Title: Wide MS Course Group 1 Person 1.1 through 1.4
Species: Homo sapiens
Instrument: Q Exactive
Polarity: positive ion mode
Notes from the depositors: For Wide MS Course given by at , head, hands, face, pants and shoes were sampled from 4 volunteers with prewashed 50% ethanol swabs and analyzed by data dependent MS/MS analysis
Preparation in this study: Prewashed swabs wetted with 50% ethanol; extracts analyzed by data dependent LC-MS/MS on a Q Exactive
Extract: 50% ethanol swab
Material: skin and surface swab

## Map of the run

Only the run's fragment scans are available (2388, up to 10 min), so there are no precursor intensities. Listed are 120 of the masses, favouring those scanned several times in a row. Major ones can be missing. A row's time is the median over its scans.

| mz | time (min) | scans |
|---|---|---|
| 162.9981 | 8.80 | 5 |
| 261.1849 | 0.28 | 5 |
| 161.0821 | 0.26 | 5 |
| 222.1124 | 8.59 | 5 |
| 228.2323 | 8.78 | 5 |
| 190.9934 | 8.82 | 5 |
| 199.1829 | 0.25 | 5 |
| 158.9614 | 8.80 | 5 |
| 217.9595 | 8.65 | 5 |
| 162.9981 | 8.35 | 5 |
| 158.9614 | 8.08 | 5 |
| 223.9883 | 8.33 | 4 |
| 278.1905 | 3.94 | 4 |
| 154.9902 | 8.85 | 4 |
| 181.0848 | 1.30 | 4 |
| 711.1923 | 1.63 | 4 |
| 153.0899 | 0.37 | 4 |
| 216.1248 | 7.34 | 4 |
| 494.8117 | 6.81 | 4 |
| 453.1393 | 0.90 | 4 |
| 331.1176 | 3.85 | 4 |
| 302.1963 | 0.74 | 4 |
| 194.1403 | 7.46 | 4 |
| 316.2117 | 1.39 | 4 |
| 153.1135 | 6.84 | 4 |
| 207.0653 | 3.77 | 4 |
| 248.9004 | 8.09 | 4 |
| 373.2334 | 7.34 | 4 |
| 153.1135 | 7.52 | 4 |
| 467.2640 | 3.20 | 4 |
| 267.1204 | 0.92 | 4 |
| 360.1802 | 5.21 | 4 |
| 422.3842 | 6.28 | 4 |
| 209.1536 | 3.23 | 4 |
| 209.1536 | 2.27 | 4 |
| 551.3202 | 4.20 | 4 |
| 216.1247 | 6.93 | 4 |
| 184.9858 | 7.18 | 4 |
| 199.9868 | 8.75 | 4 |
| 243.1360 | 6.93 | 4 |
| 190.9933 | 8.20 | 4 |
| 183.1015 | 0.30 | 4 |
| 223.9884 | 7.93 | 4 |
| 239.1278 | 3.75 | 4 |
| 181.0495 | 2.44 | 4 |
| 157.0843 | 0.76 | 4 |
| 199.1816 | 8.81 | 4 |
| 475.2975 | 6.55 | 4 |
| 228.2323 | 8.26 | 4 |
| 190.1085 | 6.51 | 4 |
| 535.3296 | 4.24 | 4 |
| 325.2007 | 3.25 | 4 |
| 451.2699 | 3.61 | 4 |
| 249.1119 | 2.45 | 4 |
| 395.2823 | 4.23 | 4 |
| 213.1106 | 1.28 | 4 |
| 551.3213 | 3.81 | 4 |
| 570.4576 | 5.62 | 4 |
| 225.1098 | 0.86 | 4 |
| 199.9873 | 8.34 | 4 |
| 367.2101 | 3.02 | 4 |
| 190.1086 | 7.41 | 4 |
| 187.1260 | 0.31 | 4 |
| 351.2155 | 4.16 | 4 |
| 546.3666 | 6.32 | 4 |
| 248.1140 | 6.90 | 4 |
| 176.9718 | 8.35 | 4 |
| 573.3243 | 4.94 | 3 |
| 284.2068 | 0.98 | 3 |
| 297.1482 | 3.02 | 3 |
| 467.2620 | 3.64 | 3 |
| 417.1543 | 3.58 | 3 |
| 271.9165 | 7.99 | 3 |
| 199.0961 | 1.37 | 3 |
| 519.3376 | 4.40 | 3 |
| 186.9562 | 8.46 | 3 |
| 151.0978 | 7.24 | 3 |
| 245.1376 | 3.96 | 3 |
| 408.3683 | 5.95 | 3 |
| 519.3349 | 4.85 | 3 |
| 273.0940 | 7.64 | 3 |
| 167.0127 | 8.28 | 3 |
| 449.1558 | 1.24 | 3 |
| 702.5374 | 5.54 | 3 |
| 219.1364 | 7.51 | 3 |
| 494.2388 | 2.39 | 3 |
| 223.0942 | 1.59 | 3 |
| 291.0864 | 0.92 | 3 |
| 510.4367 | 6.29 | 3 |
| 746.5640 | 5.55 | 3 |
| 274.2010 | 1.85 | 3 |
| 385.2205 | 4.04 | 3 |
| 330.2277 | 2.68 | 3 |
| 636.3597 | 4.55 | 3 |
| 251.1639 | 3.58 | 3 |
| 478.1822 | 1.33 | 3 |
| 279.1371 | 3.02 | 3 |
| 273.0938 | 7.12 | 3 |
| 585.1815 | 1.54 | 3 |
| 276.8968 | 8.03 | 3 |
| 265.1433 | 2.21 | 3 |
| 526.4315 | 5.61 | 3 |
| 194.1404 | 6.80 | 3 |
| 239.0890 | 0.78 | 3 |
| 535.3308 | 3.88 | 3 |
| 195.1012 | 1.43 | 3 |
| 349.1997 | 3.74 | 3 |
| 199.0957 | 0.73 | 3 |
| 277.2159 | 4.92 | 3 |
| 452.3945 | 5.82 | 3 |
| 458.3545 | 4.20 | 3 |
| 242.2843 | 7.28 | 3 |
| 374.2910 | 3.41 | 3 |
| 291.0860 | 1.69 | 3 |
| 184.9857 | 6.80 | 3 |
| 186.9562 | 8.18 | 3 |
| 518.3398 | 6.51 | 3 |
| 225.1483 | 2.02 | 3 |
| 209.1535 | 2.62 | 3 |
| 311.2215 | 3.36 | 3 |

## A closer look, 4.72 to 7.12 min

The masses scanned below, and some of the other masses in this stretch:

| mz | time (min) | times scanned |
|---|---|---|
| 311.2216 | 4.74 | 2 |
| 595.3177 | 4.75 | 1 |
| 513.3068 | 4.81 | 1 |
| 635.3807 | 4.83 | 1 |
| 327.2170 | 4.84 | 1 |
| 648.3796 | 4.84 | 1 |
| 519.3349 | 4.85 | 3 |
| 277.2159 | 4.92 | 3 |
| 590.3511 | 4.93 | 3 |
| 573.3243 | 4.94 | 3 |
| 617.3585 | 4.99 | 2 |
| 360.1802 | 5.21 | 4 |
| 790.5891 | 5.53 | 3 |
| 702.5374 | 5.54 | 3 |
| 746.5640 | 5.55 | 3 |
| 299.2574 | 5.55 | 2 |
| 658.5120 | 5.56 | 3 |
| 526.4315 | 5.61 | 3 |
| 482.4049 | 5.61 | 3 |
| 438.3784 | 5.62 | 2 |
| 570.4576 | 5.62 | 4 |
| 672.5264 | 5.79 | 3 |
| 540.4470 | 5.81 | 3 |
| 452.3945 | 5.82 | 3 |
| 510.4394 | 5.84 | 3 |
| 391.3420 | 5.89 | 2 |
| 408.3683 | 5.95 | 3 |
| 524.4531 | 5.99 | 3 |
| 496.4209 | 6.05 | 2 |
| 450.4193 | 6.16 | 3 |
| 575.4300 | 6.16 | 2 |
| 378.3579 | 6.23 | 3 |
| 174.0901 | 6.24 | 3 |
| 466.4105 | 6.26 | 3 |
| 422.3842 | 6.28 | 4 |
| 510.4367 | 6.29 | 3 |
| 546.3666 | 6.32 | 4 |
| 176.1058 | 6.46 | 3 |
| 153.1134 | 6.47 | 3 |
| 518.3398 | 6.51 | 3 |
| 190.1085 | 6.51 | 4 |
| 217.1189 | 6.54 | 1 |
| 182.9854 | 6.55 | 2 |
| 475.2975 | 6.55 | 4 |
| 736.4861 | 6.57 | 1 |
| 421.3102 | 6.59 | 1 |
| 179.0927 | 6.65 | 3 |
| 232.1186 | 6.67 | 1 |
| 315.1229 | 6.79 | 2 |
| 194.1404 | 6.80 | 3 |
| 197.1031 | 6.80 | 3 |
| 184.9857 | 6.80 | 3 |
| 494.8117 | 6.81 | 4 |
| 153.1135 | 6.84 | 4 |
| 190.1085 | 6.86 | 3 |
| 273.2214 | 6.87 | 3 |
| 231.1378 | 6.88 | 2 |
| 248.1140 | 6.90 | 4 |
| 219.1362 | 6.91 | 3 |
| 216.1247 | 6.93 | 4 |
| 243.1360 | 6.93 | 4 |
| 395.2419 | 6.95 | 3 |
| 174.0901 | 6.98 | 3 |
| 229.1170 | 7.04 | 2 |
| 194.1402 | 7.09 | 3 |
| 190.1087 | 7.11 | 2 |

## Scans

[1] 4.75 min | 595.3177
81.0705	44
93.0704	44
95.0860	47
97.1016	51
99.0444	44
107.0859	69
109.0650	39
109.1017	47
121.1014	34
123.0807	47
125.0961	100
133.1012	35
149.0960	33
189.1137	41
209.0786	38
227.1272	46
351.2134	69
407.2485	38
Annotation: By mass alone: 133.1012 C10H13+, 121.1014 C9H13+, 109.1017 C8H13+, 109.0650 C7H9O+, 107.0859 C8H11+, 99.0444 C5H7O2+, 97.1016 C7H13+, 95.0860 C7H11+, 93.0704 C7H9+, 81.0705 C6H9+.

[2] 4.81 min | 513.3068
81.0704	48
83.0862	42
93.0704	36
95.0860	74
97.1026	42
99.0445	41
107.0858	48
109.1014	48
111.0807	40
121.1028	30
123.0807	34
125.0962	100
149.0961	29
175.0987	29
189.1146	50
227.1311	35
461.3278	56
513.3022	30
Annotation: By mass alone: 149.0961 C10H13O+, 111.0807 C7H11O+, 109.1014 C8H13+, 107.0858 C8H11+, 99.0445 C5H7O2+, 95.0860 C7H11+, 93.0704 C7H9+, 83.0862 C6H11+, 81.0704 C6H9+.

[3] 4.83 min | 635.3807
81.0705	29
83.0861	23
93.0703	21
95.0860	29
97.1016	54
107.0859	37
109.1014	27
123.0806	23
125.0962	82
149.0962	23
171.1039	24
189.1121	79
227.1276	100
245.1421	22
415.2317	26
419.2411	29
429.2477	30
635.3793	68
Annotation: By mass alone: 149.0962 C10H13O+, 109.1014 C8H13+, 107.0859 C8H11+, 97.1016 C7H13+, 95.0860 C7H11+, 93.0703 C7H9+, 83.0861 C6H11+, 81.0705 C6H9+.

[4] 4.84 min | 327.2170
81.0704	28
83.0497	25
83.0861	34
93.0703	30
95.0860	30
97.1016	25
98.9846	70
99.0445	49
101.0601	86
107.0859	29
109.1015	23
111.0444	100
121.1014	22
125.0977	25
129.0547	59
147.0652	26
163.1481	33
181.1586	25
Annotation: Best ion formula, uncertain: C18H31O5+. Estimated probability 0.85.
Assigned peaks: 81.0704 C6H9+; 83.0497 C5H7O+; 83.0861 C6H11+; 93.0703 C7H9+; 95.0860 C7H11+; 97.1016 C7H13+; 99.0445 C5H7O2+; 101.0601 C5H9O2+; 107.0859 C8H11+; 109.1015 C8H13+; 111.0444 C6H7O2+; 121.1014 C9H13+; 129.0547 C6H9O3+ loss of C12H22O2; 147.0652 C6H11O4+ loss of C12H20O; 163.1481 C12H19+ loss of C6H12O5; 181.1586 C12H21O+ loss of C6H10O4

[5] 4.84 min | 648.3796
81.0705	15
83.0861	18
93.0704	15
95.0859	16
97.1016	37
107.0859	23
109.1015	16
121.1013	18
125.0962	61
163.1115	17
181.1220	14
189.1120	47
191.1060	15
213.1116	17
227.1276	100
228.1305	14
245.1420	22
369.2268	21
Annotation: By mass alone: 121.1013 C9H13+, 109.1015 C8H13+, 107.0859 C8H11+, 97.1016 C7H13+, 95.0859 C7H11+, 93.0704 C7H9+, 83.0861 C6H11+, 81.0705 C6H9+.

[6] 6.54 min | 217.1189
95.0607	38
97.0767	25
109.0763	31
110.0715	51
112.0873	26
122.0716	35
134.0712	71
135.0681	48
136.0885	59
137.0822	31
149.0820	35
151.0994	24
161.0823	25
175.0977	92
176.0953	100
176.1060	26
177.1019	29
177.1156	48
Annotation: By mass alone: 161.0823 C8H9N4+, 137.0822 C6H9N4+, 134.0712 C7H8N3+, 110.0715 C5H8N3+, 109.0763 C6H9N2+, 97.0767 C5H9N2+, 95.0607 C5H7N2+.

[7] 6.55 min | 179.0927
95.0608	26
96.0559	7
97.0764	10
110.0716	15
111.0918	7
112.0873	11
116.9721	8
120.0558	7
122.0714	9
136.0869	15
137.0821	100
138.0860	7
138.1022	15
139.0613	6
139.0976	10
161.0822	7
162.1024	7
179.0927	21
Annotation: Likely formula C8H10N4O ([M+H]+, ion C8H11N4O+). Estimated probability 0.84.
Assigned peaks: 95.0608 C5H7N2+ loss of C3H4N2O; 96.0559 C4H6N3+ loss of C4H5NO; 97.0764 C5H9N2+ loss of C3H2N2O; 110.0716 C5H8N3+ loss of C3H3NO; 111.0918 C6H11N2+ loss of C2N2O; 112.0873 C5H10N3+ loss of C3HNO; 120.0558 C6H6N3+ loss of C2H5NO; 122.0714 C6H8N3+ loss of C2H3NO; 136.0869 C7H10N3+ loss of HNCO; 137.0821 C6H9N4+ loss of C2H2O; 139.0613 C5H7N4O+ loss of C3H4; 161.0822 C8H9N4+ loss of H2O; 179.0927 C8H11N4O+ precursor

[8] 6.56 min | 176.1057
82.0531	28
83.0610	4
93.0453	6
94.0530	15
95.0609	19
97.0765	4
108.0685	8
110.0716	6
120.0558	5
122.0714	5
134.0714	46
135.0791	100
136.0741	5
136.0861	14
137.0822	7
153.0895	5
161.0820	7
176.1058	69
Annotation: By mass alone: 137.0822 C6H9N4+, 134.0714 C7H8N3+, 120.0558 C6H6N3+.

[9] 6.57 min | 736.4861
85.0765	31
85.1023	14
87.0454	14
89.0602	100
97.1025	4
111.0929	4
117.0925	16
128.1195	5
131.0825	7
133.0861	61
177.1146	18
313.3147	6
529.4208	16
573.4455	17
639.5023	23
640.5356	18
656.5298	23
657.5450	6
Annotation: Losses from the precursor: SO3 to 656.5298. By mass alone: 133.0861 C6H13O3+, 89.0602 C4H9O2+, 85.0765 C4H9N2+.

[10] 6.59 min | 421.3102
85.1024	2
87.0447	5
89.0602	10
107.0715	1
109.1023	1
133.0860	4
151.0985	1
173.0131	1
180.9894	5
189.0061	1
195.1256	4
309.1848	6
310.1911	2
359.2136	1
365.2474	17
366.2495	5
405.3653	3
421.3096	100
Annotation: Losses from the precursor: C4H8 to 365.2474. By mass alone: 133.0860 C6H13O3+, 89.0602 C4H9O2+, 87.0447 C4H7O2+.

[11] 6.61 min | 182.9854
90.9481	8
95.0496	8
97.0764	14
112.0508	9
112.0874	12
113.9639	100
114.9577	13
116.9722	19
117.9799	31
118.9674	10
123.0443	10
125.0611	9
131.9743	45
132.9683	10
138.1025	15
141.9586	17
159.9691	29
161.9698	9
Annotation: Likely inorganic or metal-containing ion. Estimated probability 0.80.

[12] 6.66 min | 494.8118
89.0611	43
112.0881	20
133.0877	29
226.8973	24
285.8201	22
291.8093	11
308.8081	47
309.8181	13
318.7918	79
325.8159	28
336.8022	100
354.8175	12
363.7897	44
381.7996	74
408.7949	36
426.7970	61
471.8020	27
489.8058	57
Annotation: Likely inorganic or metal-containing ion. Estimated probability 0.80.

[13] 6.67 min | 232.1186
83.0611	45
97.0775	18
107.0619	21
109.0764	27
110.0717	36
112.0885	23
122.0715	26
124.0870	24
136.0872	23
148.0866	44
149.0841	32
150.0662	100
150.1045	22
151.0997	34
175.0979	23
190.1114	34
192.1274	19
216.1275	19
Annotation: Best ion formula, uncertain: C11H14N5O+. This spectrum alone may not be enough to confirm it. Estimated probability 0.63.
Assigned peaks: 83.0611 C4H7N2+ loss of C7H7N3O; 109.0764 C6H9N2+ loss of C5H5N3O; 110.0717 C5H8N3+ loss of C6H6N2O; 122.0715 C6H8N3+ loss of C5H6N2O; 124.0870 C6H10N3+ loss of C5H4N2O; 136.0872 C7H10N3+ loss of C4H4N2O; 148.0866 C8H10N3+ loss of C3H4N2O; 149.0841 C9H11NO+•; 150.0662 C7H8N3O+ loss of C4H6N2; 151.0997 C9H13NO+•; 175.0979 C9H11N4+ loss of C2H3NO

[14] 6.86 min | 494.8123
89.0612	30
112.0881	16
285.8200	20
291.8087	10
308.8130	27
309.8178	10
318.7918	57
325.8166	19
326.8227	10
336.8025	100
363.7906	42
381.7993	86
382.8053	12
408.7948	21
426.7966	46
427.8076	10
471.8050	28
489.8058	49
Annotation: Likely inorganic or metal-containing ion. Estimated probability 0.80.

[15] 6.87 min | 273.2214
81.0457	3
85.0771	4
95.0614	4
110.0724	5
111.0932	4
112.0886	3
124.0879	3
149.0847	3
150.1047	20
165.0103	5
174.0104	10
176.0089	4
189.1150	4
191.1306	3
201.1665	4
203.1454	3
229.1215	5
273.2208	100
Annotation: Best ion formula, uncertain: C19H29O+. This scan alone may not settle the call.

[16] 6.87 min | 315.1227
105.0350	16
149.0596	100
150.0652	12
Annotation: Best ion formula, uncertain: C18H19O5+. Another ion of the same compound would help confirm this. Estimated probability 0.65.
Assigned peaks: 149.0596 C9H9O2+ loss of C9H10O3

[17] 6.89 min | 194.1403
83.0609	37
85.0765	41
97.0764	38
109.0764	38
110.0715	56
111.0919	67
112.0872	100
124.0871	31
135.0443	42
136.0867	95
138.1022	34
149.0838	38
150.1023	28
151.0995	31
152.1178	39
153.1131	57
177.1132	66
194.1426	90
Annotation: Losses from the precursor: NH3 to 177.1132, C2H7N to 149.0838. Candidate ion formulas, none certain: C9H16N5+, score 0.90. If right, neutral C9H15N5, [M+H]+. If C9H16N5+: assigned ions: 153.1131 C7H13N4+, 152.1178 C8H14N3+, 150.1023 C8H12N3+, 138.1022 C7H12N3+, 136.0867 C7H10N3+, 124.0871 C6H10N3+, 112.0872 C5H10N3+, 111.0919 C6H11N2+, 110.0715 C5H8N3+, 109.0764 C6H9N2+, 97.0764 C5H9N2+, 85.0765 C4H9N2+, 83.0609 C4H7N2+.

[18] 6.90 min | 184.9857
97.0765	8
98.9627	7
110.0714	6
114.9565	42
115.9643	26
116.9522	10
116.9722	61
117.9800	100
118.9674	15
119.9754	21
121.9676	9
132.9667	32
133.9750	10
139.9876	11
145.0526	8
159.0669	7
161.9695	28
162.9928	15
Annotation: Likely inorganic or metal-containing ion. Estimated probability 0.80.

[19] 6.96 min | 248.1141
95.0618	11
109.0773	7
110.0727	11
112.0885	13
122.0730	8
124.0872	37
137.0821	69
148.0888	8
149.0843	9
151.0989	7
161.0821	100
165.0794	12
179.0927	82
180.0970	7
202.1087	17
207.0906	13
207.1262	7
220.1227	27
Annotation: Best ion formula, uncertain: C11H14N5O2+. Estimated probability 0.61.
Assigned peaks: 124.0872 C6H10N3+ loss of C5H4N2O2; 137.0821 C6H9N4+ loss of C5H5NO2; 161.0821 C8H9N4+ loss of C3H5NO2; 165.0794 C9H11NO2+•; 179.0927 C8H11N4O+ loss of C3H3NO; 202.1087 C10H12N5+ loss of CH2O2

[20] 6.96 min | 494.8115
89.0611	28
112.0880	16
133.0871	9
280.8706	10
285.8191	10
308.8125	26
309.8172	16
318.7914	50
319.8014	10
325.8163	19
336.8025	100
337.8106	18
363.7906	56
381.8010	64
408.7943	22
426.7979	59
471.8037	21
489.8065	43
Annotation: Likely inorganic or metal-containing ion. Estimated probability 0.80.

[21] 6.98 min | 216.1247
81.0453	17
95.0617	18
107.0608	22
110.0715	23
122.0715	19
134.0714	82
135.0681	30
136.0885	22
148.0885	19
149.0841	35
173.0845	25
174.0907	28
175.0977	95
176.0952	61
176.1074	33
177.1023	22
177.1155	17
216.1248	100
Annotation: Composition C11H14N5+; not identified further. This scan alone may not settle the call.

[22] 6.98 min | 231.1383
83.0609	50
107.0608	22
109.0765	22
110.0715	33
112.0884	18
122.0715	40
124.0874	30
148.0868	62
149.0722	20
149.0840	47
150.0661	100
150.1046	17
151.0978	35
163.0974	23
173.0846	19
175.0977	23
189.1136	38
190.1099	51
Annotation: By mass alone: 109.0765 C6H9N2+, 83.0609 C4H7N2+.

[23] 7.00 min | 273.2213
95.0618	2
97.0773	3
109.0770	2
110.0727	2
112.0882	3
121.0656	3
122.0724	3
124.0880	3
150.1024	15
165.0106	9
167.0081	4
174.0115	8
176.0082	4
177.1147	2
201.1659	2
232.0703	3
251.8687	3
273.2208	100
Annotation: Best ion formula, uncertain: C19H29O+. This scan alone may not settle the call.

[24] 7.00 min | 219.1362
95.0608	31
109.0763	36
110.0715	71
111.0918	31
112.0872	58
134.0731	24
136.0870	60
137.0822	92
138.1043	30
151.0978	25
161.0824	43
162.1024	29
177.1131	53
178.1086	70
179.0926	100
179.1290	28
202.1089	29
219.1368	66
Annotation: Composition C10H15N6+; not identified further. Estimated probability 0.97.
Assigned peaks: 95.0608 C5H7N2+ loss of C5H8N4; 109.0763 C6H9N2+ loss of C4H6N4; 110.0715 C5H8N3+ loss of C5H7N3; 111.0918 C6H11N2+ loss of C4H4N4; 112.0872 C5H10N3+ loss of C5H5N3; 136.0870 C7H10N3+ loss of C3H5N3; 137.0822 C6H9N4+ loss of C4H6N2; 151.0978 C7H11N4+ loss of C3H4N2; 161.0824 C8H9N4+ loss of C2H6N2; 162.1024 C9H12N3+ loss of CH3N3; 178.1086 C8H12N5+ loss of C2H3N; 179.1290 C9H15N4+ loss of CN2; 202.1089 C10H12N5+ loss of NH3; 219.1368 C10H15N6+ precursor

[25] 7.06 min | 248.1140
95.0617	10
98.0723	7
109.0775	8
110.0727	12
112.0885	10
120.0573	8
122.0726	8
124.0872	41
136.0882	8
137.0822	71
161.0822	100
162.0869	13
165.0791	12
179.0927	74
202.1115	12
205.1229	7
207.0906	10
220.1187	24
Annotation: Best ion formula, uncertain: C11H14N5O2+. Estimated probability 0.61.
Assigned peaks: 98.0723 C4H8N3+ loss of C7H6N2O2; 124.0872 C6H10N3+ loss of C5H4N2O2; 137.0822 C6H9N4+ loss of C5H5NO2; 161.0822 C8H9N4+ loss of C3H5NO2; 165.0791 C9H11NO2+•; 179.0927 C8H11N4O+ loss of C3H3NO; 220.1187 C10H14N5O+ loss of CO

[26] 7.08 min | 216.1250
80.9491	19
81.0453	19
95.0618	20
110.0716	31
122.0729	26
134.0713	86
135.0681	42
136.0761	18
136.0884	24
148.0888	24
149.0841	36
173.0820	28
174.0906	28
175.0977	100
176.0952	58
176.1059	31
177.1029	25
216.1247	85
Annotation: Composition C11H14N5+; not identified further. This scan alone may not settle the call.

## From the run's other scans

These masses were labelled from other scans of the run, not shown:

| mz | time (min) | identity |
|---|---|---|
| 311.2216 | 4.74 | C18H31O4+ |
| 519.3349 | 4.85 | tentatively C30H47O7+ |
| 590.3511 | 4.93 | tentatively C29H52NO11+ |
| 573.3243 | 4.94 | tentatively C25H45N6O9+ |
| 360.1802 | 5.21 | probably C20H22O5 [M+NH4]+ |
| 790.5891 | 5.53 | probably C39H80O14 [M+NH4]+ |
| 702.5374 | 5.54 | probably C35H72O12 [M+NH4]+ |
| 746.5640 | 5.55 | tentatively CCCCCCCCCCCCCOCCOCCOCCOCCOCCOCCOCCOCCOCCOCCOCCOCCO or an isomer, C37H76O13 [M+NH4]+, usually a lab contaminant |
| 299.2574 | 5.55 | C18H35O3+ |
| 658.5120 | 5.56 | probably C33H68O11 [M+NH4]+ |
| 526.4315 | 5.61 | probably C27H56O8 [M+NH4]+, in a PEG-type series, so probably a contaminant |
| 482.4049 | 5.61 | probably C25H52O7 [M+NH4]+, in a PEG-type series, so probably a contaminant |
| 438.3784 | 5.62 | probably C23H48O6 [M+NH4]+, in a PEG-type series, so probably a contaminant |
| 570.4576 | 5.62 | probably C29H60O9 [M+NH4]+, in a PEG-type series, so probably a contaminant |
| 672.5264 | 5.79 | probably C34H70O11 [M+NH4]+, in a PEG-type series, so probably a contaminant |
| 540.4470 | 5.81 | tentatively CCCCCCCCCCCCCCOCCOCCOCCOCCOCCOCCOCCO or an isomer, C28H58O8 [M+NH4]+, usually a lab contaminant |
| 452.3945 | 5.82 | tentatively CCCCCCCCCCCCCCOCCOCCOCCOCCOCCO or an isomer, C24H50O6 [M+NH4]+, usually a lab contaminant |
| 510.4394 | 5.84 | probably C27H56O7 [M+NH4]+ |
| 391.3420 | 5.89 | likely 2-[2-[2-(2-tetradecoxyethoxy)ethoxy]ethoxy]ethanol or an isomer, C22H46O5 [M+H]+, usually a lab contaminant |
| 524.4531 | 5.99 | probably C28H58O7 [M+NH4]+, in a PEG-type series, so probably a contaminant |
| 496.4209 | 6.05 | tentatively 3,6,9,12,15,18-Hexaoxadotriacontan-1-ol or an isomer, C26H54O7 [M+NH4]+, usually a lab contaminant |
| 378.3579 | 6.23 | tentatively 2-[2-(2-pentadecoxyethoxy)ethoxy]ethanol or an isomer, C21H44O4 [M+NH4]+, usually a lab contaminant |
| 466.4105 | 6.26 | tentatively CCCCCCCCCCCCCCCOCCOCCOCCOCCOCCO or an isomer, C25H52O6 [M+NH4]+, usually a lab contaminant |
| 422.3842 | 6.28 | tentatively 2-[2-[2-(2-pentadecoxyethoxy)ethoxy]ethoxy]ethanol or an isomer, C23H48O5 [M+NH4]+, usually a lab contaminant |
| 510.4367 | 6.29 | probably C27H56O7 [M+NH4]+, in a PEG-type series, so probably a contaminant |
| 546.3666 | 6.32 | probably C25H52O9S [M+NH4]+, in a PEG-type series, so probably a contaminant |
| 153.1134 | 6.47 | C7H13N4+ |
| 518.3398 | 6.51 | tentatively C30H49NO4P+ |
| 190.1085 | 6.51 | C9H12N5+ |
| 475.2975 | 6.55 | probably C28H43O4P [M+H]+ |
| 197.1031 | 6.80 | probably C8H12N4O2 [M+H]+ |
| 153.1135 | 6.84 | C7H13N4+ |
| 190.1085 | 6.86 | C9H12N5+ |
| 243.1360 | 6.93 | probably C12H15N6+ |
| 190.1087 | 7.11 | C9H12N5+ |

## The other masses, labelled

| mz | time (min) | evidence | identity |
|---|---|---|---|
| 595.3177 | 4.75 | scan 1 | unknown |
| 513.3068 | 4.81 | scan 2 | unknown |
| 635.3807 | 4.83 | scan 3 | unknown |
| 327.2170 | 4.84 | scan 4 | tentatively C18H31O5+ |
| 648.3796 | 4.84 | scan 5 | unknown |
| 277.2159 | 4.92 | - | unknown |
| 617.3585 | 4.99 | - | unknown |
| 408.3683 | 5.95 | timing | probably [M+NH4]+ of the molecule that gives 391.3420 (C22H46O5), usually a lab contaminant |
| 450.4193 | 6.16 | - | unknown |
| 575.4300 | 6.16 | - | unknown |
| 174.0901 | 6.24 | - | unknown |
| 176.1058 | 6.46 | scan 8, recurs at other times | unknown (perhaps background, or a peak's tail) |
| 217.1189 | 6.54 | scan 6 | unknown |
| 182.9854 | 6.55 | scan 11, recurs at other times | probably an inorganic or metal-containing ion (perhaps background, or a peak's tail) |
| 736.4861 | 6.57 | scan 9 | unknown |
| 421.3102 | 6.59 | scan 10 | unknown |
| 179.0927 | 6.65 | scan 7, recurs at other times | probably C8H10N4O [M+H]+ (perhaps background, or a peak's tail) |
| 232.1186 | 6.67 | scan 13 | tentatively C11H14N5O+ |
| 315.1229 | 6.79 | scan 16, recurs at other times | tentatively C18H19O5+ (perhaps background, or a peak's tail) |
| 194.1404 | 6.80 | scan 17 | unknown |
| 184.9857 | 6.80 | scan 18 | probably an inorganic or metal-containing ion |
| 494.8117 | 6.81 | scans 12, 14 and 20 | probably an inorganic or metal-containing ion |
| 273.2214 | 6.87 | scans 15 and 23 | tentatively C19H29O+ |
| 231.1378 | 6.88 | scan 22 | unknown |
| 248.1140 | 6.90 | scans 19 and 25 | tentatively C11H14N5O2+ |
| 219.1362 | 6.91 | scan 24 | C10H15N6+ |
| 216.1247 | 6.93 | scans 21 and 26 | probably C11H14N5+ |
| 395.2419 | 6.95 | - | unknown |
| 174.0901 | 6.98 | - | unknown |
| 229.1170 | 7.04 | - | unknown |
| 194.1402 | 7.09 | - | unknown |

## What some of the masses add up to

- At 5.89 min, 2 masses probably come from one molecule, likely 2-[2-[2-(2-tetradecoxyethoxy)ethoxy]ethoxy]ethanol or an isomer (C22H46O5), usually a lab contaminant: 391.3420 [M+H]+ and 408.3683 [M+NH4]+.